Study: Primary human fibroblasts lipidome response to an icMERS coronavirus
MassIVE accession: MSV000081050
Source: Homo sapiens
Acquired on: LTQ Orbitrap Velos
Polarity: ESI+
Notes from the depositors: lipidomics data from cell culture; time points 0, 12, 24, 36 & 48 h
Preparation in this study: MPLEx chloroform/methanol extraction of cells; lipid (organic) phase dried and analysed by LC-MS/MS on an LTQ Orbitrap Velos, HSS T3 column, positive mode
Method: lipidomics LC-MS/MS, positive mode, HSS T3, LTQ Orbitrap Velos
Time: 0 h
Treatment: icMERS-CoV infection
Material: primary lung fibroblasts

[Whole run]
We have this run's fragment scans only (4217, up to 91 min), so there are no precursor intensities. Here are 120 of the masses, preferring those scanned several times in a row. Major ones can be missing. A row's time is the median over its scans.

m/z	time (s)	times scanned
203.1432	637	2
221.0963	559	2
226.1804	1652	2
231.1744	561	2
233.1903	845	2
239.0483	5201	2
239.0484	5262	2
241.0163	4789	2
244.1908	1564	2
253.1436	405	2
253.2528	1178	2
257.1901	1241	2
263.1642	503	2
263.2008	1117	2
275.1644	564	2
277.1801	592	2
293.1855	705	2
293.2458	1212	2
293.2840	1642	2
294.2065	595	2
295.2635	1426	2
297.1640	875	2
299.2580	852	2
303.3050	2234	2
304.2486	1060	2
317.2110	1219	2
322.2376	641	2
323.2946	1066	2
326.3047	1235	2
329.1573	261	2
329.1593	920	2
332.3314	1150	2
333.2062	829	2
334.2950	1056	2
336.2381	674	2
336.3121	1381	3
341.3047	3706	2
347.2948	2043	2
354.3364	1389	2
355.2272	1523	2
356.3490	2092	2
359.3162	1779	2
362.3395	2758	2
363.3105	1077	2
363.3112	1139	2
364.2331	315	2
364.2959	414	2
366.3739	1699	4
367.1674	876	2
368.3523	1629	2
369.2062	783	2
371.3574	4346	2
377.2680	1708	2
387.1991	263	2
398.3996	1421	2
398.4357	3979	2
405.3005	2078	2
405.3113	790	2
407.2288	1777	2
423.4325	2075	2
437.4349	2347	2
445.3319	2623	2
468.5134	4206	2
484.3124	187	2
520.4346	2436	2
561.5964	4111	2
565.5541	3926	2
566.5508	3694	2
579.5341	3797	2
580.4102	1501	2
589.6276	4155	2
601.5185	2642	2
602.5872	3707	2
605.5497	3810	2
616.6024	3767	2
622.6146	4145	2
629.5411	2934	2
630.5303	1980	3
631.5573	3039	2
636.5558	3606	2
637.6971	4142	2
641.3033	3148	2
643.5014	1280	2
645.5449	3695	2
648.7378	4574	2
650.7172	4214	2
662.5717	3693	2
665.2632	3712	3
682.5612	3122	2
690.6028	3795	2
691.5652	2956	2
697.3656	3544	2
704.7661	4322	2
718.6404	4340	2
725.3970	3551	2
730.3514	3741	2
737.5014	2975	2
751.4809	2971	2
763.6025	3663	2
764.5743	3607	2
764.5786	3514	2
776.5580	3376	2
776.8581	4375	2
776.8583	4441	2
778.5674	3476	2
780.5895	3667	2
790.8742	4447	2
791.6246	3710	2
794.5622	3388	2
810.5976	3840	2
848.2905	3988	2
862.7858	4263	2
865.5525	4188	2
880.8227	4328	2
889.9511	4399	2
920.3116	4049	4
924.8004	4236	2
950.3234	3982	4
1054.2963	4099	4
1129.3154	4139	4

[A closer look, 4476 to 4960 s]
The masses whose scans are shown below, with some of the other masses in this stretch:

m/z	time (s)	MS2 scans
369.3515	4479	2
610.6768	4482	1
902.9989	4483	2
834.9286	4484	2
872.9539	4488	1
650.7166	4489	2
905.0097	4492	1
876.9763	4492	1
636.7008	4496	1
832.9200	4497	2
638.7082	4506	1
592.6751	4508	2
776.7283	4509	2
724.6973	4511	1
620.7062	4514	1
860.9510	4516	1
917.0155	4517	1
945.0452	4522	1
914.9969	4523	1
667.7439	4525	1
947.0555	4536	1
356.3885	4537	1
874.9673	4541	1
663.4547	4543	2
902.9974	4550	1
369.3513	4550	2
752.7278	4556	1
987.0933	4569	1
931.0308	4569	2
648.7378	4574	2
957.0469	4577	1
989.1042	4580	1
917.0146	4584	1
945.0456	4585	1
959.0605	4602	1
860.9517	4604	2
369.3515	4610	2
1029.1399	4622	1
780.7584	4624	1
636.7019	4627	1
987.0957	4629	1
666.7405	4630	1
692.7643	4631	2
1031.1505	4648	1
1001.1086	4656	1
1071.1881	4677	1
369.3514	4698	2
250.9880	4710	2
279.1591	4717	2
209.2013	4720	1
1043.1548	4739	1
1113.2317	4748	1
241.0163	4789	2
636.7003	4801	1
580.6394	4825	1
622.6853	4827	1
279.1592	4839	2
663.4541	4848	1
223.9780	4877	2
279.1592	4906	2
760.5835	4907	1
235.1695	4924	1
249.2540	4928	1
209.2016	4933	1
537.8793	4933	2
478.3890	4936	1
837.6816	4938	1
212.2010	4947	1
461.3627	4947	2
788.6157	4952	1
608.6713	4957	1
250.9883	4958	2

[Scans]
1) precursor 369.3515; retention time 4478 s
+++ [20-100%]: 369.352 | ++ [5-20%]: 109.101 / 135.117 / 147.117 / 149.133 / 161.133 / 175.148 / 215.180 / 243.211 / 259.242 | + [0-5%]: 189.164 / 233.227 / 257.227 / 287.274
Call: The ion is C27H45+. Estimated probability 1.00. Likely class: Steroids and steroid derivatives.
Assigned peaks:
  369.352: C27H45+ precursor
  287.274: C21H35+ (loss of C6H10)
  259.242: C19H31+
  257.227: C19H29+
  243.211: C18H27+
  233.227: C17H29+
  215.180: C16H23+
  189.164: C14H21+
  175.148: C13H19+
  161.133: C12H17+
  149.133: C11H17+
  147.117: C11H15+
  135.117: C10H15+
  109.101: C8H13+

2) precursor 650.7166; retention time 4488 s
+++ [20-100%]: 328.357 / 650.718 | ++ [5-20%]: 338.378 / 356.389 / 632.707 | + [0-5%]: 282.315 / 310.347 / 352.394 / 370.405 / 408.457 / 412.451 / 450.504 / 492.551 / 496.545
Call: Best ion formula, uncertain: C44H92NO+. Estimated probability 0.68.
Assigned peaks:
  650.718: C44H92NO+ precursor
  632.707: C44H90N+ (loss of H2O)
  496.545: C33H70NO+
  412.451: C27H58NO+
  408.457: C28H58N+
  356.389: C23H50NO+
  352.394: C24H50N+
  338.378: C23H48N+
  328.357: C21H46NO+

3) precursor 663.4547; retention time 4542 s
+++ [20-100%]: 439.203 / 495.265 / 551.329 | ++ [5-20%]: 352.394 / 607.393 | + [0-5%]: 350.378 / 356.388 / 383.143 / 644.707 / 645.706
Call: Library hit: Tris(2,4-di-tert-butylphenyl)phosphate; C42H63O4P; [M+H]+; CC(C)(C)c1ccc(OP(=O)(Oc2ccc(C(C)(C)C)cc2C(C)(C)C)Oc2ccc(C(C)(C)C)cc2C(C)(C)C)c(C(C)(C)C)c1. Class: Organic acids and derivatives / Organic phosphoric acids and derivatives.
Assigned peaks:
  607.393: C38H56O4P+ (loss of C4H8)
  551.329: C34H48O4P+
  495.265: C30H40O4P+
  439.203: C26H32O4P+

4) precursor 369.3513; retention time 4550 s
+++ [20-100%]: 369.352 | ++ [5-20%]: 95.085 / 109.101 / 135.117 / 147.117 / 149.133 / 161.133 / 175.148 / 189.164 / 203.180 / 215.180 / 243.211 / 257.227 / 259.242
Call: The ion is C27H45+. Estimated probability 1.00. Likely class: Steroids and steroid derivatives.
Assigned peaks:
  369.352: C27H45+ precursor
  259.242: C19H31+
  257.227: C19H29+
  243.211: C18H27+
  215.180: C16H23+
  203.180: C15H23+
  189.164: C14H21+
  175.148: C13H19+
  161.133: C12H17+
  149.133: C11H17+
  147.117: C11H15+
  135.117: C10H15+
  109.101: C8H13+
  95.085: C7H11+

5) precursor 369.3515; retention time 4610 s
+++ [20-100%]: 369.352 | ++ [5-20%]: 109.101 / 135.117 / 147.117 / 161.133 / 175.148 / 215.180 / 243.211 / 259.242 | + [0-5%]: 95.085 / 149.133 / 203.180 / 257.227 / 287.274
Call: The ion is C27H45+. Estimated probability 1.00. Likely class: Steroids and steroid derivatives.
Assigned peaks:
  369.352: C27H45+ precursor
  287.274: C21H35+ (loss of C6H10)
  259.242: C19H31+
  257.227: C19H29+
  243.211: C18H27+
  215.180: C16H23+
  203.180: C15H23+
  175.148: C13H19+
  161.133: C12H17+
  149.133: C11H17+
  147.117: C11H15+
  135.117: C10H15+
  109.101: C8H13+
  95.085: C7H11+

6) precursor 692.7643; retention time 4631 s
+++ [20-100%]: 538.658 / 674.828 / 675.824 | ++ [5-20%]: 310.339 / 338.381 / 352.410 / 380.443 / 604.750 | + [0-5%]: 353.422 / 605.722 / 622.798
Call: Reads as inorganic or metal-containing ion. Estimated probability 0.65.

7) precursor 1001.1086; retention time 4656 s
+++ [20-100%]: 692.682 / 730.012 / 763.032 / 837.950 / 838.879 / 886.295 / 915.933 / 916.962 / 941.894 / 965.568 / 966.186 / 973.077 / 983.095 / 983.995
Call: Losses from the precursor: H2O to 983.095, C2H4 to 973.077. No formula scored well. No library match.

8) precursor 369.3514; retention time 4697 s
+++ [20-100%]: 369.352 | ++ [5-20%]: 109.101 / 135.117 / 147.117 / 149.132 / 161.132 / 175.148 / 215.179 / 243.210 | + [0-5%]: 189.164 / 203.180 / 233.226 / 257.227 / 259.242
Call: The ion is C27H45+. Estimated probability 1.00. Likely class: Steroids and steroid derivatives.
Assigned peaks:
  369.352: C27H45+ precursor
  259.242: C19H31+
  257.227: C19H29+
  243.210: C18H27+
  233.226: C17H29+
  215.179: C16H23+
  203.180: C15H23+
  189.164: C14H21+
  175.148: C13H19+
  161.132: C12H17+
  149.132: C11H17+
  147.117: C11H15+
  135.117: C10H15+
  109.101: C8H13+

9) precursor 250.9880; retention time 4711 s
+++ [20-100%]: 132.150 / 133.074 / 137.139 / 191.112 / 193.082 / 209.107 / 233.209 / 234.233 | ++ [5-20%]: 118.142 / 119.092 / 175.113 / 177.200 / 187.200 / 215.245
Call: Reads as inorganic or metal-containing ion. A better scan would help confirm this. Estimated probability 0.78.

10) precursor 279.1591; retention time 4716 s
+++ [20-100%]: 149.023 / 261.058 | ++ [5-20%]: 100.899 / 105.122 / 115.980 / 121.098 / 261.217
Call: Ion C16H23O4+, likely [M+H]+ of C16H22O4; structure open. Estimated probability 0.97. Likely class: Benzene and substituted derivatives.
Assigned peaks:
  149.023: C8H5O3+
Candidates for C16H22O4 [M+H]+, with the chance of each:
  Dibutyl phthalate, CCCCOC(=O)c1ccccc1C(=O)OCCCC 0.35
  Diisobutyl phthalate, CC(C)COC(=O)c1ccccc1C(=O)OCC(C)C 0.05
  Octyl hydrogen phthalate, CCCCCCCCOC(=O)c1ccccc1C(=O)O 0.05
  2-Methyl butyl propyl phthalate, CCCOC(=O)c1ccccc1C(=O)OCC(C)CC 0.03
  something else 0.52

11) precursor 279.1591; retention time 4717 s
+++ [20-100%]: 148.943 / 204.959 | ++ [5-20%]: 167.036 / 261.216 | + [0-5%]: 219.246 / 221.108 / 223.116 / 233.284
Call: The ion is C16H23O4+. A better scan would help confirm this. Some main peaks are unassigned, so the spectrum may be mixed.

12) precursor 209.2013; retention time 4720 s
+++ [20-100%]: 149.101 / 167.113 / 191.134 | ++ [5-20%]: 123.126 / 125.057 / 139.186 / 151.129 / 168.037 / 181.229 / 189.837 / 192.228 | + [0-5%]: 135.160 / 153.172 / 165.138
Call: The ion is C13H25N2+. A better scan would help confirm this. Some main peaks are unassigned, so the spectrum may be mixed.

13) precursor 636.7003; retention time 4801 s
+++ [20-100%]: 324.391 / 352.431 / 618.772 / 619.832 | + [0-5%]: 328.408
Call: Reads as inorganic or metal-containing ion. Estimated probability 0.80.

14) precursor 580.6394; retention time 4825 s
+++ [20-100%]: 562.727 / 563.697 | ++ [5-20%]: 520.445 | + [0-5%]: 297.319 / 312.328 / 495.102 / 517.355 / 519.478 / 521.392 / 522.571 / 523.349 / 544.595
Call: Reads as inorganic or metal-containing ion. Estimated probability 0.80.

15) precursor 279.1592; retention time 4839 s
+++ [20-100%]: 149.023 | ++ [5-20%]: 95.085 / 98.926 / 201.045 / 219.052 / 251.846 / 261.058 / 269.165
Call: Ion C16H23O4+, likely [M+H]+ of C16H22O4; structure open. Estimated probability 0.97. Likely class: Benzene and substituted derivatives.
Assigned peaks:
  149.023: C8H5O3+
  95.085: C7H11+
Candidates for C16H22O4 [M+H]+, with the chance of each:
  Dibutyl phthalate, CCCCOC(=O)c1ccccc1C(=O)OCCCC 0.35
  Diisobutyl phthalate, CC(C)COC(=O)c1ccccc1C(=O)OCC(C)C 0.06
  Octyl hydrogen phthalate, CCCCCCCCOC(=O)c1ccccc1C(=O)O 0.04
  2-Methyl butyl propyl phthalate, CCCOC(=O)c1ccccc1C(=O)OCC(C)CC 0.03
  something else 0.52

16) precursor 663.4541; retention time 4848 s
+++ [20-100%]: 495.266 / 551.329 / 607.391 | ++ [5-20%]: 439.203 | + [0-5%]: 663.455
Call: C42H63O4P, seen as [M+H]+. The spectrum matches Tris(2,4-di-tert-butylphenyl)phosphate, CC(C)(C)c1ccc(OP(=O)(Oc2ccc(C(C)(C)C)cc2C(C)(C)C)Oc2ccc(C(C)(C)C)cc2C(C)(C)C)c(C(C)(C)C)c1 (MSI level 2). Compound class: Organic acids and derivatives / Organic phosphoric acids and derivatives.
Assigned peaks:
  663.455: C42H64O4P+ precursor
  607.391: C38H56O4P+ (loss of C4H8)
  551.329: C34H48O4P+
  495.266: C30H40O4P+
  439.203: C26H32O4P+

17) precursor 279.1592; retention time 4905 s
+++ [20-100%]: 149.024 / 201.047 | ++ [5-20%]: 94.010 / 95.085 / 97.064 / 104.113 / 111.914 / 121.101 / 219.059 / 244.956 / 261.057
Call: Ion C16H23O4+, likely [M+H]+ of C16H22O4; structure open. Estimated probability 0.96. Likely class: Benzene and substituted derivatives.
Assigned peaks:
  149.024: C8H5O3+
  121.101: C9H13+
  97.064: C6H9O+
  95.085: C7H11+
Candidates for C16H22O4 [M+H]+, with the chance of each:
  Dibutyl phthalate, CCCCOC(=O)c1ccccc1C(=O)OCCCC 0.35
  something else 0.65

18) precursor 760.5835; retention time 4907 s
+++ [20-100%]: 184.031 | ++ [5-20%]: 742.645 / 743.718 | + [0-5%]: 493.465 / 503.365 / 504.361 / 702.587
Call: The ion is C42H83NO8P+. Estimated probability 0.94. Likely class: Glycerophospholipids.

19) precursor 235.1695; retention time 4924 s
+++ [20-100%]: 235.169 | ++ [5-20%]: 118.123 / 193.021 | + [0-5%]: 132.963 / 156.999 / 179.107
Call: Losses from the precursor: C4H8 to 179.107. No formula scored well. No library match.

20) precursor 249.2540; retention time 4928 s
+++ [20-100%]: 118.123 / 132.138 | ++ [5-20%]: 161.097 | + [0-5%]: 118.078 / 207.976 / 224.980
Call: Fragments with one fitting formula: 132.138 C7H18NO+, 118.123 C6H16NO+. No formula scored well. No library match.

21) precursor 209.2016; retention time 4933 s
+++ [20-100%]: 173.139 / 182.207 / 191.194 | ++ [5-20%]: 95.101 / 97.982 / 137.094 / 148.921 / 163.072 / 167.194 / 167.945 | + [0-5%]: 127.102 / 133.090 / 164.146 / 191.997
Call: The ion is C13H25N2+. A better scan would help confirm this. Some main peaks are unassigned, so the spectrum may be mixed.

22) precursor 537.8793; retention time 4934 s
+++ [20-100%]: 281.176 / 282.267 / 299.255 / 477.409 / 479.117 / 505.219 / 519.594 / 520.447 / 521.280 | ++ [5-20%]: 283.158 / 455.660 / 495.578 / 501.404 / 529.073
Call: Reads as inorganic or metal-containing ion. A better scan would help confirm this. Estimated probability 0.78.

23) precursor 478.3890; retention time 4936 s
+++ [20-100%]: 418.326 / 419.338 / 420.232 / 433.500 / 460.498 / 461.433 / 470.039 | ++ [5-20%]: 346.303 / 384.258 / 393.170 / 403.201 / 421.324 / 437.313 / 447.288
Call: Best ion formula, uncertain: C29H52NO4+. Some main peaks are unassigned, so the spectrum may be mixed.

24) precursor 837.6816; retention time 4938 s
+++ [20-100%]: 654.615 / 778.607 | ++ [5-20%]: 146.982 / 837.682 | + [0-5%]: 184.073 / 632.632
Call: Likely the lipid SM 42:1;O2 (C47H95N2O6P, [M+Na]+). Estimated probability 0.80.
Assigned peaks:
  837.682: C47H95N2NaO6P+ precursor
  778.607: C44H86NNaO6P+ (loss of C3H9N)
  654.615: C42H81NNaO2+
  146.982: C2H5NaO4P+

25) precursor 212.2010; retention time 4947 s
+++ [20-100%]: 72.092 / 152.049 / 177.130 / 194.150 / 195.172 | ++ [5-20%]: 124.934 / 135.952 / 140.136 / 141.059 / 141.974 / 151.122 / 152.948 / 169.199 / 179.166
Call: Best ion formula, uncertain: C13H26NO+. Some main peaks are unassigned, so the spectrum may be mixed.

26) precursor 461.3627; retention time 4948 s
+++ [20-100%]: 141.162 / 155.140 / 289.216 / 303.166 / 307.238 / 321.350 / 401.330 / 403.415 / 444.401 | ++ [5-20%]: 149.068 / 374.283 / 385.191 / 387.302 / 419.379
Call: Best ion formula, uncertain: C29H49O4+. Some main peaks are unassigned, so the spectrum may be mixed.

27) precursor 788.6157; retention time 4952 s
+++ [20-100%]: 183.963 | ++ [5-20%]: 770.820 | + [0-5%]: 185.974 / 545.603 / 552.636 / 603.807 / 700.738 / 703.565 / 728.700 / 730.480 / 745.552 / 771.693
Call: Best ion formula, uncertain: C44H87NO8P+.

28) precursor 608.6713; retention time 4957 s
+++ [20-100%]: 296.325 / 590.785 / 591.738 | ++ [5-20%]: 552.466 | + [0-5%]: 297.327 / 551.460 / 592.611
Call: Best ion formula, uncertain: C41H86NO+. A better scan would help confirm this.

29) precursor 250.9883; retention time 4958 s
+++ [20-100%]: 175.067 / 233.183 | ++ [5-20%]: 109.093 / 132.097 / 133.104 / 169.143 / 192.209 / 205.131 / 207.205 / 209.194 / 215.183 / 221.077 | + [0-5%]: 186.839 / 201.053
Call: Reads as inorganic or metal-containing ion. A better scan would help confirm this. Estimated probability 0.78.

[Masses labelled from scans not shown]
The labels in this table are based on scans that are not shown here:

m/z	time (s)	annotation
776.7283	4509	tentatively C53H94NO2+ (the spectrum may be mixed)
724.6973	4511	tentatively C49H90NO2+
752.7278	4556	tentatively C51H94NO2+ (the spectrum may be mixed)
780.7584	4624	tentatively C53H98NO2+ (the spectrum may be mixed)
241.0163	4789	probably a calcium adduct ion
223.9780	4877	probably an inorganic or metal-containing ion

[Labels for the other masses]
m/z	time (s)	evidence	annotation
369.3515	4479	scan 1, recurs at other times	C27H45+ (perhaps background, or a peak's tail)
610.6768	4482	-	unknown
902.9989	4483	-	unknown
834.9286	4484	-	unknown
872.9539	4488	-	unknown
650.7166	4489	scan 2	tentatively C44H92NO+
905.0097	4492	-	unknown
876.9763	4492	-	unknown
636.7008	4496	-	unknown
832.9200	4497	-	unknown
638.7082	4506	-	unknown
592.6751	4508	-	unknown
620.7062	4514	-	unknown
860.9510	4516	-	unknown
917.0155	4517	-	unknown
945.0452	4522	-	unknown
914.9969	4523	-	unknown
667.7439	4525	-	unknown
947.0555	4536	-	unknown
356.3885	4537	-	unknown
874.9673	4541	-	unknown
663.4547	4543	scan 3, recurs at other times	putatively Tris(2,4-di-tert-butylphenyl)phosphate, C42H63O4P [M+H]+, usually a lab contaminant (perhaps background, or a peak's tail)
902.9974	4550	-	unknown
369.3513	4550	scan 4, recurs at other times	C27H45+ (perhaps background, or a peak's tail)
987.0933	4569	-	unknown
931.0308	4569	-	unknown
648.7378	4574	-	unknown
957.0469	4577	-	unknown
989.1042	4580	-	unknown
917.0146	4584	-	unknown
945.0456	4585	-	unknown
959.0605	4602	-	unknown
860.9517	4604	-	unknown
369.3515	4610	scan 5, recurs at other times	C27H45+ (perhaps background, or a peak's tail)
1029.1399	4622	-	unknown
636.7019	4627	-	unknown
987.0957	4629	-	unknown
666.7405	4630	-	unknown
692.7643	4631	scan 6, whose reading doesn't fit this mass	unknown
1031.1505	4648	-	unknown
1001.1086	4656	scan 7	unknown
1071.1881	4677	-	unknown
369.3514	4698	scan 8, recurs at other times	C27H45+ (perhaps background, or a peak's tail)
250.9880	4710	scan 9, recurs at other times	probably an inorganic or metal-containing ion (perhaps background, or a peak's tail)
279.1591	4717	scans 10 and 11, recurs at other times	probably C16H22O4 [M+H]+ (perhaps background, or a peak's tail)
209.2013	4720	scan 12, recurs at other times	probably C13H25N2+ (the spectrum may be mixed) (perhaps background, or a peak's tail)
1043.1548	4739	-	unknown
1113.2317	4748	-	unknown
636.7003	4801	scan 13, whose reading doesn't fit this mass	unknown
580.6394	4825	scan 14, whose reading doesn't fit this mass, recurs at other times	unknown (perhaps background, or a peak's tail)
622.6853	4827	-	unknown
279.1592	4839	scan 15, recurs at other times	probably C16H22O4 [M+H]+ (perhaps background, or a peak's tail)
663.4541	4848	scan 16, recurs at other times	putatively Tris(2,4-di-tert-butylphenyl)phosphate, C42H63O4P [M+H]+, usually a lab contaminant (perhaps background, or a peak's tail)
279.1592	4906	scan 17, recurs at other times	probably C16H22O4 [M+H]+ (perhaps background, or a peak's tail)
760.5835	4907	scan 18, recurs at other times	C42H83NO8P+ (perhaps background, or a peak's tail)
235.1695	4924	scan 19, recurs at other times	unknown (perhaps background, or a peak's tail)
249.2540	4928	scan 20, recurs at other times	unknown (perhaps background, or a peak's tail)
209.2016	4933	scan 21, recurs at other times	probably C13H25N2+ (the spectrum may be mixed) (perhaps background, or a peak's tail)
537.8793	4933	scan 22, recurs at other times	probably an inorganic or metal-containing ion (perhaps background, or a peak's tail)
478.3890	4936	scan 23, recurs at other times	tentatively C29H52NO4+ (the spectrum may be mixed) (perhaps background, or a peak's tail)
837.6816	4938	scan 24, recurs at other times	likely SM 42:1;O2, C47H95N2O6P [M+Na]+ (perhaps background, or a peak's tail)
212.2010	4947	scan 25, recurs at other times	tentatively C13H26NO+ (the spectrum may be mixed) (perhaps background, or a peak's tail)
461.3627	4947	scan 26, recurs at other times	tentatively C29H49O4+ (the spectrum may be mixed) (perhaps background, or a peak's tail)
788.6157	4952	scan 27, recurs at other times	tentatively C44H87NO8P+ (perhaps background, or a peak's tail)
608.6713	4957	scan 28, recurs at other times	tentatively C41H86NO+ (perhaps background, or a peak's tail)
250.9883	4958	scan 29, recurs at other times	probably an inorganic or metal-containing ion (perhaps background, or a peak's tail)